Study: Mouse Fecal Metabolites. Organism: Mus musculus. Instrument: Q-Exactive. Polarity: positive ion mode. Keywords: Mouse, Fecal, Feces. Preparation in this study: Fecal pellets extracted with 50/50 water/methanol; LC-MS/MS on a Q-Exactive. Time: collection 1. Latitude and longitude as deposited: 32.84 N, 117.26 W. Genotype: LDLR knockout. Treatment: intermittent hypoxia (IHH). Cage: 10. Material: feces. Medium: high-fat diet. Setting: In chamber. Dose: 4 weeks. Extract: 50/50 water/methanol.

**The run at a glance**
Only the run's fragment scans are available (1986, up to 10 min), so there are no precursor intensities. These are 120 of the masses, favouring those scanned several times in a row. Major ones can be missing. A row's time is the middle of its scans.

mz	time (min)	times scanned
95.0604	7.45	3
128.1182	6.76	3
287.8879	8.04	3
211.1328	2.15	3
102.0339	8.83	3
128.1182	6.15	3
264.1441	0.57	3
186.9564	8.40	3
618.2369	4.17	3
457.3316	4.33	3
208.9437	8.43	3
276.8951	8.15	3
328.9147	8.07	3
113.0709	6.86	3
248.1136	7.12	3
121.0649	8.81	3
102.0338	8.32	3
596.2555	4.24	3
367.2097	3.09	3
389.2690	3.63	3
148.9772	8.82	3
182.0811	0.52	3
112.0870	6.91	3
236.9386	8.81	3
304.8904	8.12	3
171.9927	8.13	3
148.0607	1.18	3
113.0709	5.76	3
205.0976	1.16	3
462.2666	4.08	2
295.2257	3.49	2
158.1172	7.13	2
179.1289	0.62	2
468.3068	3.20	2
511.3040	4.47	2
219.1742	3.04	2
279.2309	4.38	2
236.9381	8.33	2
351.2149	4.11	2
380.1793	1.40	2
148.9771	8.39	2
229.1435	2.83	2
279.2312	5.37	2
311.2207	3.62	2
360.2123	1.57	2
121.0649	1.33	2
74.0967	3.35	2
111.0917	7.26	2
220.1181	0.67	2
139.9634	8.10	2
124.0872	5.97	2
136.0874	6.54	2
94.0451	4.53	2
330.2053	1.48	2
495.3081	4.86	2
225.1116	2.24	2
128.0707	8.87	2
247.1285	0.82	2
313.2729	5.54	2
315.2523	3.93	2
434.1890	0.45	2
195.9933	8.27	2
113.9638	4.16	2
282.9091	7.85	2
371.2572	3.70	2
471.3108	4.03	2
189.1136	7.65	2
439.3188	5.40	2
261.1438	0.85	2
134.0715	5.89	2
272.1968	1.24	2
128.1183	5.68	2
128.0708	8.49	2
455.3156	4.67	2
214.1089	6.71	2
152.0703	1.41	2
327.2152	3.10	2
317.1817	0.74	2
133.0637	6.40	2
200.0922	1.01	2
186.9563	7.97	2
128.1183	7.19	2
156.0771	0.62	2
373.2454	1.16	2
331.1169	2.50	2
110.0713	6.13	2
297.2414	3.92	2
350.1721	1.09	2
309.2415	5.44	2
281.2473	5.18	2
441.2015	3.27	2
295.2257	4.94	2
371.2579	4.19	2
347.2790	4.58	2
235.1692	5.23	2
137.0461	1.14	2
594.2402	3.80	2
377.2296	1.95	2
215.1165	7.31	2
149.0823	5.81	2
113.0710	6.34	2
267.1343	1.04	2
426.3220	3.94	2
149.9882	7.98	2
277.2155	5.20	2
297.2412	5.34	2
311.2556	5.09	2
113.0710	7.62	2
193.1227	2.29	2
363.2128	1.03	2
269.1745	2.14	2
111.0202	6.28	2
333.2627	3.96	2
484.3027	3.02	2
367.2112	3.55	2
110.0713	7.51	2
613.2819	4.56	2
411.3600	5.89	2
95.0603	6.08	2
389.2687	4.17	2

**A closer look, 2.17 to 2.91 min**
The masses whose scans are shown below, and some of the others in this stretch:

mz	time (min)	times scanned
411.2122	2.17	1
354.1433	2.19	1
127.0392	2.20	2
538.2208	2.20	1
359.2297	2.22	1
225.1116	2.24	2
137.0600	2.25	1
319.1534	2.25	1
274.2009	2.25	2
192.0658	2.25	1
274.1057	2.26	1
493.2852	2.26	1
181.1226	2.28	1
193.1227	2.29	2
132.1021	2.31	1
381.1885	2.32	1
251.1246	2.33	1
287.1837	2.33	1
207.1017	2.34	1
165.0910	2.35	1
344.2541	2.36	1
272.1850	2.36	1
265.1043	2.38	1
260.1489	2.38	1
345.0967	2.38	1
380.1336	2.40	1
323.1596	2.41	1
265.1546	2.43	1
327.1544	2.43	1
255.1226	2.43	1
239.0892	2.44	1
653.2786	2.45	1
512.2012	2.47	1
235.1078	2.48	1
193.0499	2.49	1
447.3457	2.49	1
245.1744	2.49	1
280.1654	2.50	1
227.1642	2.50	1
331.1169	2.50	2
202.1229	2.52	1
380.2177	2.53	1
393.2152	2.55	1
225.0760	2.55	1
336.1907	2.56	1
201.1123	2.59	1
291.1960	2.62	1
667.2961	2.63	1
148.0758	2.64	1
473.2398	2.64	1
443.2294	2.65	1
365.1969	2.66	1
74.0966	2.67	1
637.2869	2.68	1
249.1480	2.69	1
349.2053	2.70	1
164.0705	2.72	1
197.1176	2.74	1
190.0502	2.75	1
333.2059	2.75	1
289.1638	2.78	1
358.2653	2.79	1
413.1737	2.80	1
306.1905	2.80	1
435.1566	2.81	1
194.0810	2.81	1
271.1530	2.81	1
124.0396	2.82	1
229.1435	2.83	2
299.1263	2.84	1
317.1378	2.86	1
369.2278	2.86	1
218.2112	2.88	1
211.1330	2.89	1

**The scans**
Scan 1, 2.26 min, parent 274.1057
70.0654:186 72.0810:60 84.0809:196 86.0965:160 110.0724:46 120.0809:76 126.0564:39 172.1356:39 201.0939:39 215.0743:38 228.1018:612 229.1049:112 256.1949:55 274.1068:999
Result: Tentative composition C15H16NO4+. This scan alone may not settle the call.
Peak assignments: 274.1068 = C15H16NO4+ (precursor) | 228.1018 = C14H14NO2+ (CH2O2 lost) | 126.0564 = C6H8NO2+ | 120.0809 = C8H10N+ | 84.0809 = C5H10N+ | 72.0810 = C4H10N+ | 70.0654 = C4H8N+

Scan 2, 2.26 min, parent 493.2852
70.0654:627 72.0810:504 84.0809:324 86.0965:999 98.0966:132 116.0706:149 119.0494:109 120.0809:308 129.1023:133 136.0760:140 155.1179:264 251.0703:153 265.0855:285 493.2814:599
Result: Tentative composition C28H37N4O4+.
Peak assignments: 493.2814 = C28H37N4O4+ (precursor) | 265.0855 = C17H13O3+ | 251.0703 = C16H11O3+ | 155.1179 = C8H15N2O+ | 136.0760 = C8H10NO+ | 129.1023 = C6H13N2O+ | 120.0809 = C8H10N+ | 119.0494 = C8H7O+ | 116.0706 = C5H10NO2+ | 98.0966 = C6H12N+ | 86.0965 = C5H12N+ | 84.0809 = C5H10N+ | 72.0810 = C4H10N+ | 70.0654 = C4H8N+
Candidates for C28H36N4O4 [M+H]+, with the chance of each: O=C1C2c3cc(ccc3OC2c2ccc(O)cc2)C2CC(O)=NCCCN1CCCCNCCCN2, p=0.21 | not listed, p=0.79

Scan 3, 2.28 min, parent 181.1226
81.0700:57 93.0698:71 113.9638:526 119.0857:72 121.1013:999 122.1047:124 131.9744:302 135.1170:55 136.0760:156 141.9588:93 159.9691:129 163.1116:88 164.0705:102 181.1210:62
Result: Ion C11H17O2+, likely [M+H]+ of C11H16O2; structure open. Much of the strong signal is not assigned to this ion.

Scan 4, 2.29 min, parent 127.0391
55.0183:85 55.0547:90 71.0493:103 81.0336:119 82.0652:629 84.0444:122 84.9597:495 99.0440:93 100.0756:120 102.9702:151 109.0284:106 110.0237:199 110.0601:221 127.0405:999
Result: Tentative composition C6H7O3+.

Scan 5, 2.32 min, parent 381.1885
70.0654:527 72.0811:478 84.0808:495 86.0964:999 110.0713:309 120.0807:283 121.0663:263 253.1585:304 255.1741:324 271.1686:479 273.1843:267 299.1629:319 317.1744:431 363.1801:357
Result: Neutral losses: H2O to 363.1801, CH2O2 + H2O to 317.1744. Fragments with one fitting formula: 120.0807 C8H10N+, 86.0964 C5H12N+, 84.0808 C5H10N+, 72.0811 C4H10N+, 70.0654 C4H8N+. Possible markers: 120.0807 (phenylalanine immonium), 86.0964 (leucine or isoleucine immonium), 84.0808 (lysine or pipecolate immonium).

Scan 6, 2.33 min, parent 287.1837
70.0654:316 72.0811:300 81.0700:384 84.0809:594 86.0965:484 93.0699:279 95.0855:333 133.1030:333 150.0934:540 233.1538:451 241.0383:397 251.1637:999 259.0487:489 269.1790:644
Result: Neutral losses: 2 H2O to 251.1637, 3 H2O to 233.1538. Fragments with one fitting formula: 95.0855 C7H11+, 93.0699 C7H9+, 86.0965 C5H12N+, 84.0809 C5H10N+, 81.0700 C6H9+, 72.0811 C4H10N+, 70.0654 C4H8N+. Possible markers: 86.0965 (leucine or isoleucine immonium), 84.0809 (lysine or pipecolate immonium), 70.0654 (proline immonium).

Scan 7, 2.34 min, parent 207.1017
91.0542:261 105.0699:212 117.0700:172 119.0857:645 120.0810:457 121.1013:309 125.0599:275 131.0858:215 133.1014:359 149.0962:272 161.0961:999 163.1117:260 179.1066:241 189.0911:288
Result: Neutral losses: H2O to 189.0911, CH2O2 to 161.0961, C2H2O3 to 133.1014, C3H2O3 to 121.1013. Fragments with one fitting formula: 133.1014 C10H13+, 131.0858 C10H11+, 121.1013 C9H13+, 119.0857 C9H11+, 117.0700 C9H9+, 105.0699 C8H9+, 91.0542 C7H7+. Possible markers: 91.0542 (benzyl or tropylium).

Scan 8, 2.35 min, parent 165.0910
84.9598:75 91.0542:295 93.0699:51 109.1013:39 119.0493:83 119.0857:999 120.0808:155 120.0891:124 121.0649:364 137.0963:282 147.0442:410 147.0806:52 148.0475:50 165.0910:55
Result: Neutral losses: CO to 137.0963, CH2O2 to 119.0857. Fragments with one fitting formula: 120.0808 C8H10N+, 119.0857 C9H11+, 93.0699 C7H9+, 91.0542 C7H7+. Possible markers: 120.0808 (phenylalanine immonium), 91.0542 (benzyl or tropylium).

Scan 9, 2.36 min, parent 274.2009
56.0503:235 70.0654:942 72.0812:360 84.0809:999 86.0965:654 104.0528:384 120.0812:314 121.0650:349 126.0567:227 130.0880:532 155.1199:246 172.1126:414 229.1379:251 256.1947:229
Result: Tentative composition C14H28NO4+.
Peak assignments: 172.1126 = C12H14N+ | 121.0650 = C8H9O+ | 120.0812 = C8H10N+ | 86.0965 = C5H12N+ | 84.0809 = C5H10N+ | 72.0812 = C4H10N+ | 70.0654 = C4H8N+ | 56.0503 = C3H6N+

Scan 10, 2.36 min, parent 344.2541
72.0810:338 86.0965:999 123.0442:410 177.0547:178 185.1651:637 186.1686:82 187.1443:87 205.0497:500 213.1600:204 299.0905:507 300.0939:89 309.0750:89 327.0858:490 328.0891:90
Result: Ion C17H34N3O4+, likely [M+H]+ of C17H33N3O4; structure open.
Peak assignments: 213.1600 = C11H21N2O2+ | 187.1443 = C9H19N2O2+ | 185.1651 = C10H21N2O+ | 177.0547 = C10H9O3+ | 123.0442 = C7H7O2+ | 86.0965 = C5H12N+ | 72.0810 = C4H10N+
Candidates for C17H33N3O4 [M+H]+, with the chance of each: Leu-Val-Ile, CCC(C)C(NC(=O)C(NC(=O)C(N)CC(C)C)C(C)C)C(=O)O, p=0.10 | Leu-Val-Leu, CC(C)CC(N)C(=O)NC(C(=O)NC(CC(C)C)C(=O)O)C(C)C, p=0.06 | Val-Ile-Leu, CCC(C)C(NC(=O)C(N)C(C)C)C(=O)NC(CC(C)C)C(=O)O, p=0.05 | Ile-Val-Leu, CCC(C)C(N)C(=O)NC(C(=O)NC(CC(C)C)C(=O)O)C(C)C, p=0.05 | not listed, p=0.74

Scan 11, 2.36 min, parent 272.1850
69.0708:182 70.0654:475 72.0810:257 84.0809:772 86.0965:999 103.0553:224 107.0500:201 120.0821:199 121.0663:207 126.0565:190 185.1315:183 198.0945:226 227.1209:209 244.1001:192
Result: Ion C14H26NO4+, likely [M+H]+ of C14H25NO4; structure open. Class: Carboxylic acids and derivatives.
Peak assignments: 121.0663 = C8H9O+ | 120.0821 = C8H10N+ | 107.0500 = C7H7O+ | 103.0553 = C8H7+ | 86.0965 = C5H12N+ | 84.0809 = C5H10N+ | 72.0810 = C4H10N+ | 70.0654 = C4H8N+ | 69.0708 = C5H9+

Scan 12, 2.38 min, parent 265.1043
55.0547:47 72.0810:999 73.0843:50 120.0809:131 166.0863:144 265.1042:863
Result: Fragments with one fitting formula: 120.0809 C8H10N+, 72.0810 C4H10N+.

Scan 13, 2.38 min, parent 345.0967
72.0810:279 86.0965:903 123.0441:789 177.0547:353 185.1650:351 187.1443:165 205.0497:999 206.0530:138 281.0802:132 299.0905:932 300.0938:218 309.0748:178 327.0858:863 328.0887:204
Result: Neutral losses: H2O to 327.0858, 2 H2O to 309.0748, CH2O2 to 299.0905, CH2O2 + H2O to 281.0802. Fragments with one fitting formula: 86.0965 C5H12N+, 72.0810 C4H10N+. Possible markers: 86.0965 (leucine or isoleucine immonium).

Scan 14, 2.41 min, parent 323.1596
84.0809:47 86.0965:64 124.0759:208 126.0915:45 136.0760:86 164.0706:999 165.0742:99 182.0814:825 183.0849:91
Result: Tentative composition C16H23N2O5+.
Peak assignments: 182.0814 = C9H12NO3+ | 164.0706 = C9H10NO2+ | 136.0760 = C8H10NO+ | 126.0915 = C7H12NO+ | 124.0759 = C7H10NO+ | 86.0965 = C5H12N+ | 84.0809 = C5H10N+

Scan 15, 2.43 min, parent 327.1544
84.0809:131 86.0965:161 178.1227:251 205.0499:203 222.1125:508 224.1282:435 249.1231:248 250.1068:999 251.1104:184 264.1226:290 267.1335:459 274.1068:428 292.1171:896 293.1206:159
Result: Tentative composition C15H23N2O6+.
Peak assignments: 292.1171 = C15H18NO5+ (H2O + NH3 lost) | 274.1068 = C15H16NO4+ (2 H2O + NH3 lost) | 267.1335 = C13H19N2O4+ (C2H4O2 lost) | 264.1226 = C14H18NO4+ (CH5NO2 lost) | 250.1068 = C13H16NO4+ (C2H7NO2 lost) | 249.1231 = C13H17N2O3+ (C2H6O3 lost) | 224.1282 = C12H18NO3+ | 222.1125 = C12H16NO3+ | 178.1227 = C11H16NO+ | 86.0965 = C5H12N+ | 84.0809 = C5H10N+

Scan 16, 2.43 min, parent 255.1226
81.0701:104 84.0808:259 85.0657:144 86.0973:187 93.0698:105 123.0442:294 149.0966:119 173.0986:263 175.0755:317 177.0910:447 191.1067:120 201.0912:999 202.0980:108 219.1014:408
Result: Neutral losses: 2 H2O to 219.1014, 3 H2O to 201.0912, CH2O2 + H2O to 191.1067, C6H10O5 to 93.0698. Fragments with one fitting formula: 93.0698 C7H9+, 86.0973 C5H12N+, 85.0657 C5H9O+, 84.0808 C5H10N+, 81.0701 C6H9+. Possible markers: 86.0973 (leucine or isoleucine immonium), 84.0808 (lysine or pipecolate immonium).

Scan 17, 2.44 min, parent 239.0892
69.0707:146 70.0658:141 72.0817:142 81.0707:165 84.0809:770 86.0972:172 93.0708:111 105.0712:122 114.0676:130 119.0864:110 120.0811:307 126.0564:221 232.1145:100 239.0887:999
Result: Fragments with one fitting formula: 120.0811 C8H10N+, 93.0708 C7H9+, 86.0972 C5H12N+, 84.0809 C5H10N+, 81.0707 C6H9+, 70.0658 C4H8N+, 69.0707 C5H9+. Possible markers: 120.0811 (phenylalanine immonium), 86.0972 (leucine or isoleucine immonium), 84.0809 (lysine or pipecolate immonium).

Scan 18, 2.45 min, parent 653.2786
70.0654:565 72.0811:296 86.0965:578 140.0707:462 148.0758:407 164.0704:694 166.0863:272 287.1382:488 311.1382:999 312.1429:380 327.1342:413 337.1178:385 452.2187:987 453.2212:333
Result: Fragments with one fitting formula: 86.0965 C5H12N+, 72.0811 C4H10N+, 70.0654 C4H8N+. Possible markers: 86.0965 (leucine or isoleucine immonium), 70.0654 (proline immonium).

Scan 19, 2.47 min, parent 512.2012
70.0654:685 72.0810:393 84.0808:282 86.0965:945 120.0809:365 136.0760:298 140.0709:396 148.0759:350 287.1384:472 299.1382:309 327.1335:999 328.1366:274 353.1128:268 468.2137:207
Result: Tentative composition C26H30N3O8+. This scan alone may not settle the call.
Peak assignments: 468.2137 = C25H30N3O6+ (CO2 lost) | 353.1128 = C19H17N2O5+ | 327.1335 = C18H19N2O4+ | 299.1382 = C17H19N2O3+ | 287.1384 = C16H19N2O3+ | 148.0759 = C9H10NO+ | 140.0709 = C7H10NO2+ | 136.0760 = C8H10NO+ | 120.0809 = C8H10N+ | 86.0965 = C5H12N+ | 84.0808 = C5H10N+ | 72.0810 = C4H10N+ | 70.0654 = C4H8N+

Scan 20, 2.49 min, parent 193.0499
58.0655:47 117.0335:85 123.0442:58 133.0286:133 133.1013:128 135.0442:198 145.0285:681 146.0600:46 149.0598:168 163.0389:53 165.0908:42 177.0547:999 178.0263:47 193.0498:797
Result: Composition C10H9O4+; not identified further.
Peak assignments: 193.0498 = C10H9O4+ (precursor) | 163.0389 = C9H7O3+ (CH2O lost) | 149.0598 = C9H9O2+ (CO2 lost) | 145.0285 = C9H5O2+ (CH4O2 lost) | 135.0442 = C8H7O2+ (C2H2O2 lost) | 133.0286 = C8H5O2+ (C2H4O2 lost) | 123.0442 = C7H7O2+ (C3H2O2 lost) | 117.0335 = C8H5O+ (C2H4O3 lost)
Candidates for C10H10O5 [M+H-H2O]+, with the chance of each: 3-(4-hydroxy-3-methoxyphenyl)prop-2-eneperoxoic acid, COc1cc(C=CC(=O)OO)ccc1O, p=0.26 | not listed, p=0.74

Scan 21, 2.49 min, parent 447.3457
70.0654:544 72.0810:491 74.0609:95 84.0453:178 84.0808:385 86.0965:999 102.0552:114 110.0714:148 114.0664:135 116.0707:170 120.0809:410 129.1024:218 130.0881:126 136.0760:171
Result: Fragments with one fitting formula: 120.0809 C8H10N+, 116.0707 C5H10NO2+, 102.0552 C4H8NO2+, 86.0965 C5H12N+, 84.0808 C5H10N+, 84.0453 C4H6NO+, 74.0609 C3H8NO+, 72.0810 C4H10N+, 70.0654 C4H8N+. Possible markers: 120.0809 (phenylalanine immonium), 86.0965 (leucine or isoleucine immonium), 84.0808 (lysine or pipecolate immonium).

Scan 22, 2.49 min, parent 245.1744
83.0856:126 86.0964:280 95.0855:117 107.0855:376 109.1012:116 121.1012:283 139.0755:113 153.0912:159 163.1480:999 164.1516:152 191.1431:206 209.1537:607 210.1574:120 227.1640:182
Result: Neutral losses: H2O to 227.1640, 2 H2O to 209.1537, 3 H2O to 191.1431. Fragments with one fitting formula: 109.1012 C8H13+, 95.0855 C7H11+, 86.0964 C5H12N+, 83.0856 C6H11+. Possible markers: 86.0964 (leucine or isoleucine immonium).

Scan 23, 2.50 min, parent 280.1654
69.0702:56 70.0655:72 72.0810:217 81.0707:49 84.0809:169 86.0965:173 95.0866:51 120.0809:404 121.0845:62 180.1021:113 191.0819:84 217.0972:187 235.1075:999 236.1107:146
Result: Tentative composition C14H22N3O3+. This scan alone may not settle the call.
Peak assignments: 235.1075 = C12H15N2O3+ (C2H7N lost) | 217.0972 = C12H13N2O2+ | 191.0819 = C10H11N2O2+ (C4H11NO lost) | 180.1021 = C10H14NO2+ | 120.0809 = C8H10N+ | 95.0866 = C7H11+ | 86.0965 = C5H12N+ | 84.0809 = C5H10N+ | 81.0707 = C6H9+ | 72.0810 = C4H10N+ | 70.0655 = C4H8N+ | 69.0702 = C5H9+

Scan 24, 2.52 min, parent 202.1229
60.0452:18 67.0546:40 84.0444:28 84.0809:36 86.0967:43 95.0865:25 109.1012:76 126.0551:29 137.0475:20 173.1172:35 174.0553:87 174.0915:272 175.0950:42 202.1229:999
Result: Composition C13H16NO+; not identified further.
Peak assignments: 202.1229 = C13H16NO+ (precursor) | 174.0915 = C11H12NO+ (C2H4 lost) | 109.1012 = C8H13+ (C5H3NO lost) | 95.0865 = C7H11+ | 86.0967 = C5H12N+ | 84.0809 = C5H10N+ | 84.0444 = C4H6NO+ | 67.0546 = C5H7+ | 60.0452 = C2H6NO+

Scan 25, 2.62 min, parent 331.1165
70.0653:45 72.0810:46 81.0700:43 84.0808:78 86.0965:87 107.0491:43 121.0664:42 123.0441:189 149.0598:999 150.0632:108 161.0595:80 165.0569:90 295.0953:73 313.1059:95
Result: Ion C18H19O6+, likely [M+H]+ of C18H18O6; structure open. Class: Furanoid lignans.
Peak assignments: 313.1059 = C18H17O5+ (H2O lost) | 295.0953 = C18H15O4+ (2 H2O lost) | 161.0595 = C10H9O2+ | 149.0598 = C9H9O2+ | 123.0441 = C7H7O2+ | 107.0491 = C7H7O+ | 81.0700 = C6H9+
Candidates for C18H18O6 [M+H]+, with the chance of each: 3,4-bis[(3,4-dihydroxyphenyl)methyl]oxolan-2-one, O=C1OCC(Cc2ccc(O)c(O)c2)C1Cc1ccc(O)c(O)c1, p=0.13 | O=C1OCC(Cc2cc(O)cc(O)c2)C1Cc1cc(O)cc(O)c1 (in silico), p=0.06 | not listed, p=0.81

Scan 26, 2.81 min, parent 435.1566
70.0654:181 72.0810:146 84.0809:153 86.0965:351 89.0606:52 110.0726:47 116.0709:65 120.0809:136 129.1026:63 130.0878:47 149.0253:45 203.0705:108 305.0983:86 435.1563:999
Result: Ion C19H28N2NaO6S+, likely [M+Na]+ of C19H28N2O6S; structure open. This ion alone may not settle the call.
Peak assignments: 435.1563 = C19H28N2NaO6S+ (precursor) | 129.1026 = C6H13N2O+ | 120.0809 = C8H10N+ | 116.0709 = C5H10NO2+ | 89.0606 = C4H9O2+ | 86.0965 = C5H12N+ | 84.0809 = C5H10N+ | 72.0810 = C4H10N+ | 70.0654 = C4H8N+

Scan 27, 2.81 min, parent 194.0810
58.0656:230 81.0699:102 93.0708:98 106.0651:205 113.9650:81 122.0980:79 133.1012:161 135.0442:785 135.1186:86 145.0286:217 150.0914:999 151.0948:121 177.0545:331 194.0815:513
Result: Tentative composition C10H12NO3+.
Peak assignments: 194.0815 = C10H12NO3+ (precursor) | 177.0545 = C10H9O3+ (NH3 lost) | 150.0914 = C9H12NO+ (CO2 lost) | 145.0286 = C9H5O2+ | 135.0442 = C8H7O2+ (C2H5NO lost) | 106.0651 = C7H8N+ (C3H4O3 lost) | 93.0708 = C7H9+ | 81.0699 = C6H9+ | 58.0656 = C3H8N+

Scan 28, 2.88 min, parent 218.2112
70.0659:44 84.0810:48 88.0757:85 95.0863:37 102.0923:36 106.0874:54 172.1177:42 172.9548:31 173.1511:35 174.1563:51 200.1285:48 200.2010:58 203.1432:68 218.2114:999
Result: Composition C12H28NO2+; not identified further.
Peak assignments: 218.2114 = C12H28NO2+ (precursor) | 200.2010 = C12H26NO+ (H2O lost) | 95.0863 = C7H11+

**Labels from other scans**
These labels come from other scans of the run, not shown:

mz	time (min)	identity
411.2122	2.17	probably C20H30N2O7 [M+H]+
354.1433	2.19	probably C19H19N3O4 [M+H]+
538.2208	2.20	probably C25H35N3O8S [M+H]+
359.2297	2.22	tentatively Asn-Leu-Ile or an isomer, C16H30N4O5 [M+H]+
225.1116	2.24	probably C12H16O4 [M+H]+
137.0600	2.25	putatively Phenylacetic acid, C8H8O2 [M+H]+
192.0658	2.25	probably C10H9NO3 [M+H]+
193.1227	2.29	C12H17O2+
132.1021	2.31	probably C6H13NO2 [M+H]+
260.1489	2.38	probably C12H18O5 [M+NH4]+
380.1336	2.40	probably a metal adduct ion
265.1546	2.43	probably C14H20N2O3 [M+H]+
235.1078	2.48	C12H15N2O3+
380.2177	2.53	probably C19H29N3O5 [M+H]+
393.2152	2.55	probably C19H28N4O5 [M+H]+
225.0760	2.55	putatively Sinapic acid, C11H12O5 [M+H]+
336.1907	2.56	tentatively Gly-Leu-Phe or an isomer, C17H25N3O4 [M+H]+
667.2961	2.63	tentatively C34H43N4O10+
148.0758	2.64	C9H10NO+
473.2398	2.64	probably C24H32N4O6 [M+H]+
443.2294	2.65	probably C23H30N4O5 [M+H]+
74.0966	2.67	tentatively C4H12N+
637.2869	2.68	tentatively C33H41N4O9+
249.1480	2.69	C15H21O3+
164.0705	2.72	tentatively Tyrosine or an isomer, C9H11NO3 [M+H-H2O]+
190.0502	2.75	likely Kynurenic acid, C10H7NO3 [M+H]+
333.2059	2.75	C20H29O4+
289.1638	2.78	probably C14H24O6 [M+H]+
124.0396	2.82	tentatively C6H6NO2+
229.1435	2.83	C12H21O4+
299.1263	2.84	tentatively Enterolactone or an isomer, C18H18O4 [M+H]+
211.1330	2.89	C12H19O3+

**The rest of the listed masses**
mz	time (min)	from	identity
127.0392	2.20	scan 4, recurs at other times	tentatively C6H7O3+ (perhaps background, or a peak's tail)
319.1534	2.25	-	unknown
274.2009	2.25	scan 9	tentatively C14H28NO4+
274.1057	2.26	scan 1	tentatively C15H16NO4+
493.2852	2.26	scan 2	tentatively C28H37N4O4+
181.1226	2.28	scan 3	probably C11H16O2 [M+H]+ (the spectrum may be mixed)
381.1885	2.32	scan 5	unknown
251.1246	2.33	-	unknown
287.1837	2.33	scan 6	unknown
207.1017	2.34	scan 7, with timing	probably [M+H-2H2O]+ of the molecule that gives 260.1489 (C12H18O5)
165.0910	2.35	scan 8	unknown
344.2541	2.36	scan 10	probably C17H33N3O4 [M+H]+
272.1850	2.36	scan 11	probably C14H25NO4 [M+H]+
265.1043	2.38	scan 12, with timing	probably [M+Na]+ of the molecule that gives 260.1489 (C12H18O5)
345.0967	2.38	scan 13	unknown
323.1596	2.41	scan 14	tentatively C16H23N2O5+
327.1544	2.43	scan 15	tentatively C15H23N2O6+
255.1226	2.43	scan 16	unknown
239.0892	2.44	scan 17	unknown
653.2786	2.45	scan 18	unknown
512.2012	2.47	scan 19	tentatively C26H30N3O8+
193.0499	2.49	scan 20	C10H9O4+
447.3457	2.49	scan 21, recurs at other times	unknown (perhaps background, or a peak's tail)
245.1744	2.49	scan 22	unknown
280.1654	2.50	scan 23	tentatively C14H22N3O3+
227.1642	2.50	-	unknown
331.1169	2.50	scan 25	probably C18H18O6 [M+H]+
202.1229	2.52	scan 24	C13H16NO+
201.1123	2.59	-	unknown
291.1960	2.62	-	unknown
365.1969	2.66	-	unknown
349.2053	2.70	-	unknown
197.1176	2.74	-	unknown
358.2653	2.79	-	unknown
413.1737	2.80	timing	probably [M+H]+ of the molecule that gives 435.1566 (C19H28N2O6S)
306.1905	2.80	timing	probably [M+NH4]+ of the molecule that gives 289.1638 (C14H24O6)
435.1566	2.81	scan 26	probably C19H28N2O6S [M+Na]+
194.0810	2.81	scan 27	tentatively C10H12NO3+
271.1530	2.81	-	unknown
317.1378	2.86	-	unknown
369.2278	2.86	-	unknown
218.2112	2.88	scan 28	C12H28NO2+

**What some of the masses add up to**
- At 2.38 min, 3 masses probably come from one molecule, C12H18O5: 260.1489 [M+NH4]+, 265.1043 [M+Na]+ and 207.1017 [M+H-2H2O]+.
- At 2.78 min, 2 masses probably come from one molecule, C14H24O6: 289.1638 [M+H]+ and 306.1905 [M+NH4]+.
- At 2.81 min, 2 masses probably come from one molecule, C19H28N2O6S: 435.1566 [M+Na]+ and 413.1737 [M+H]+.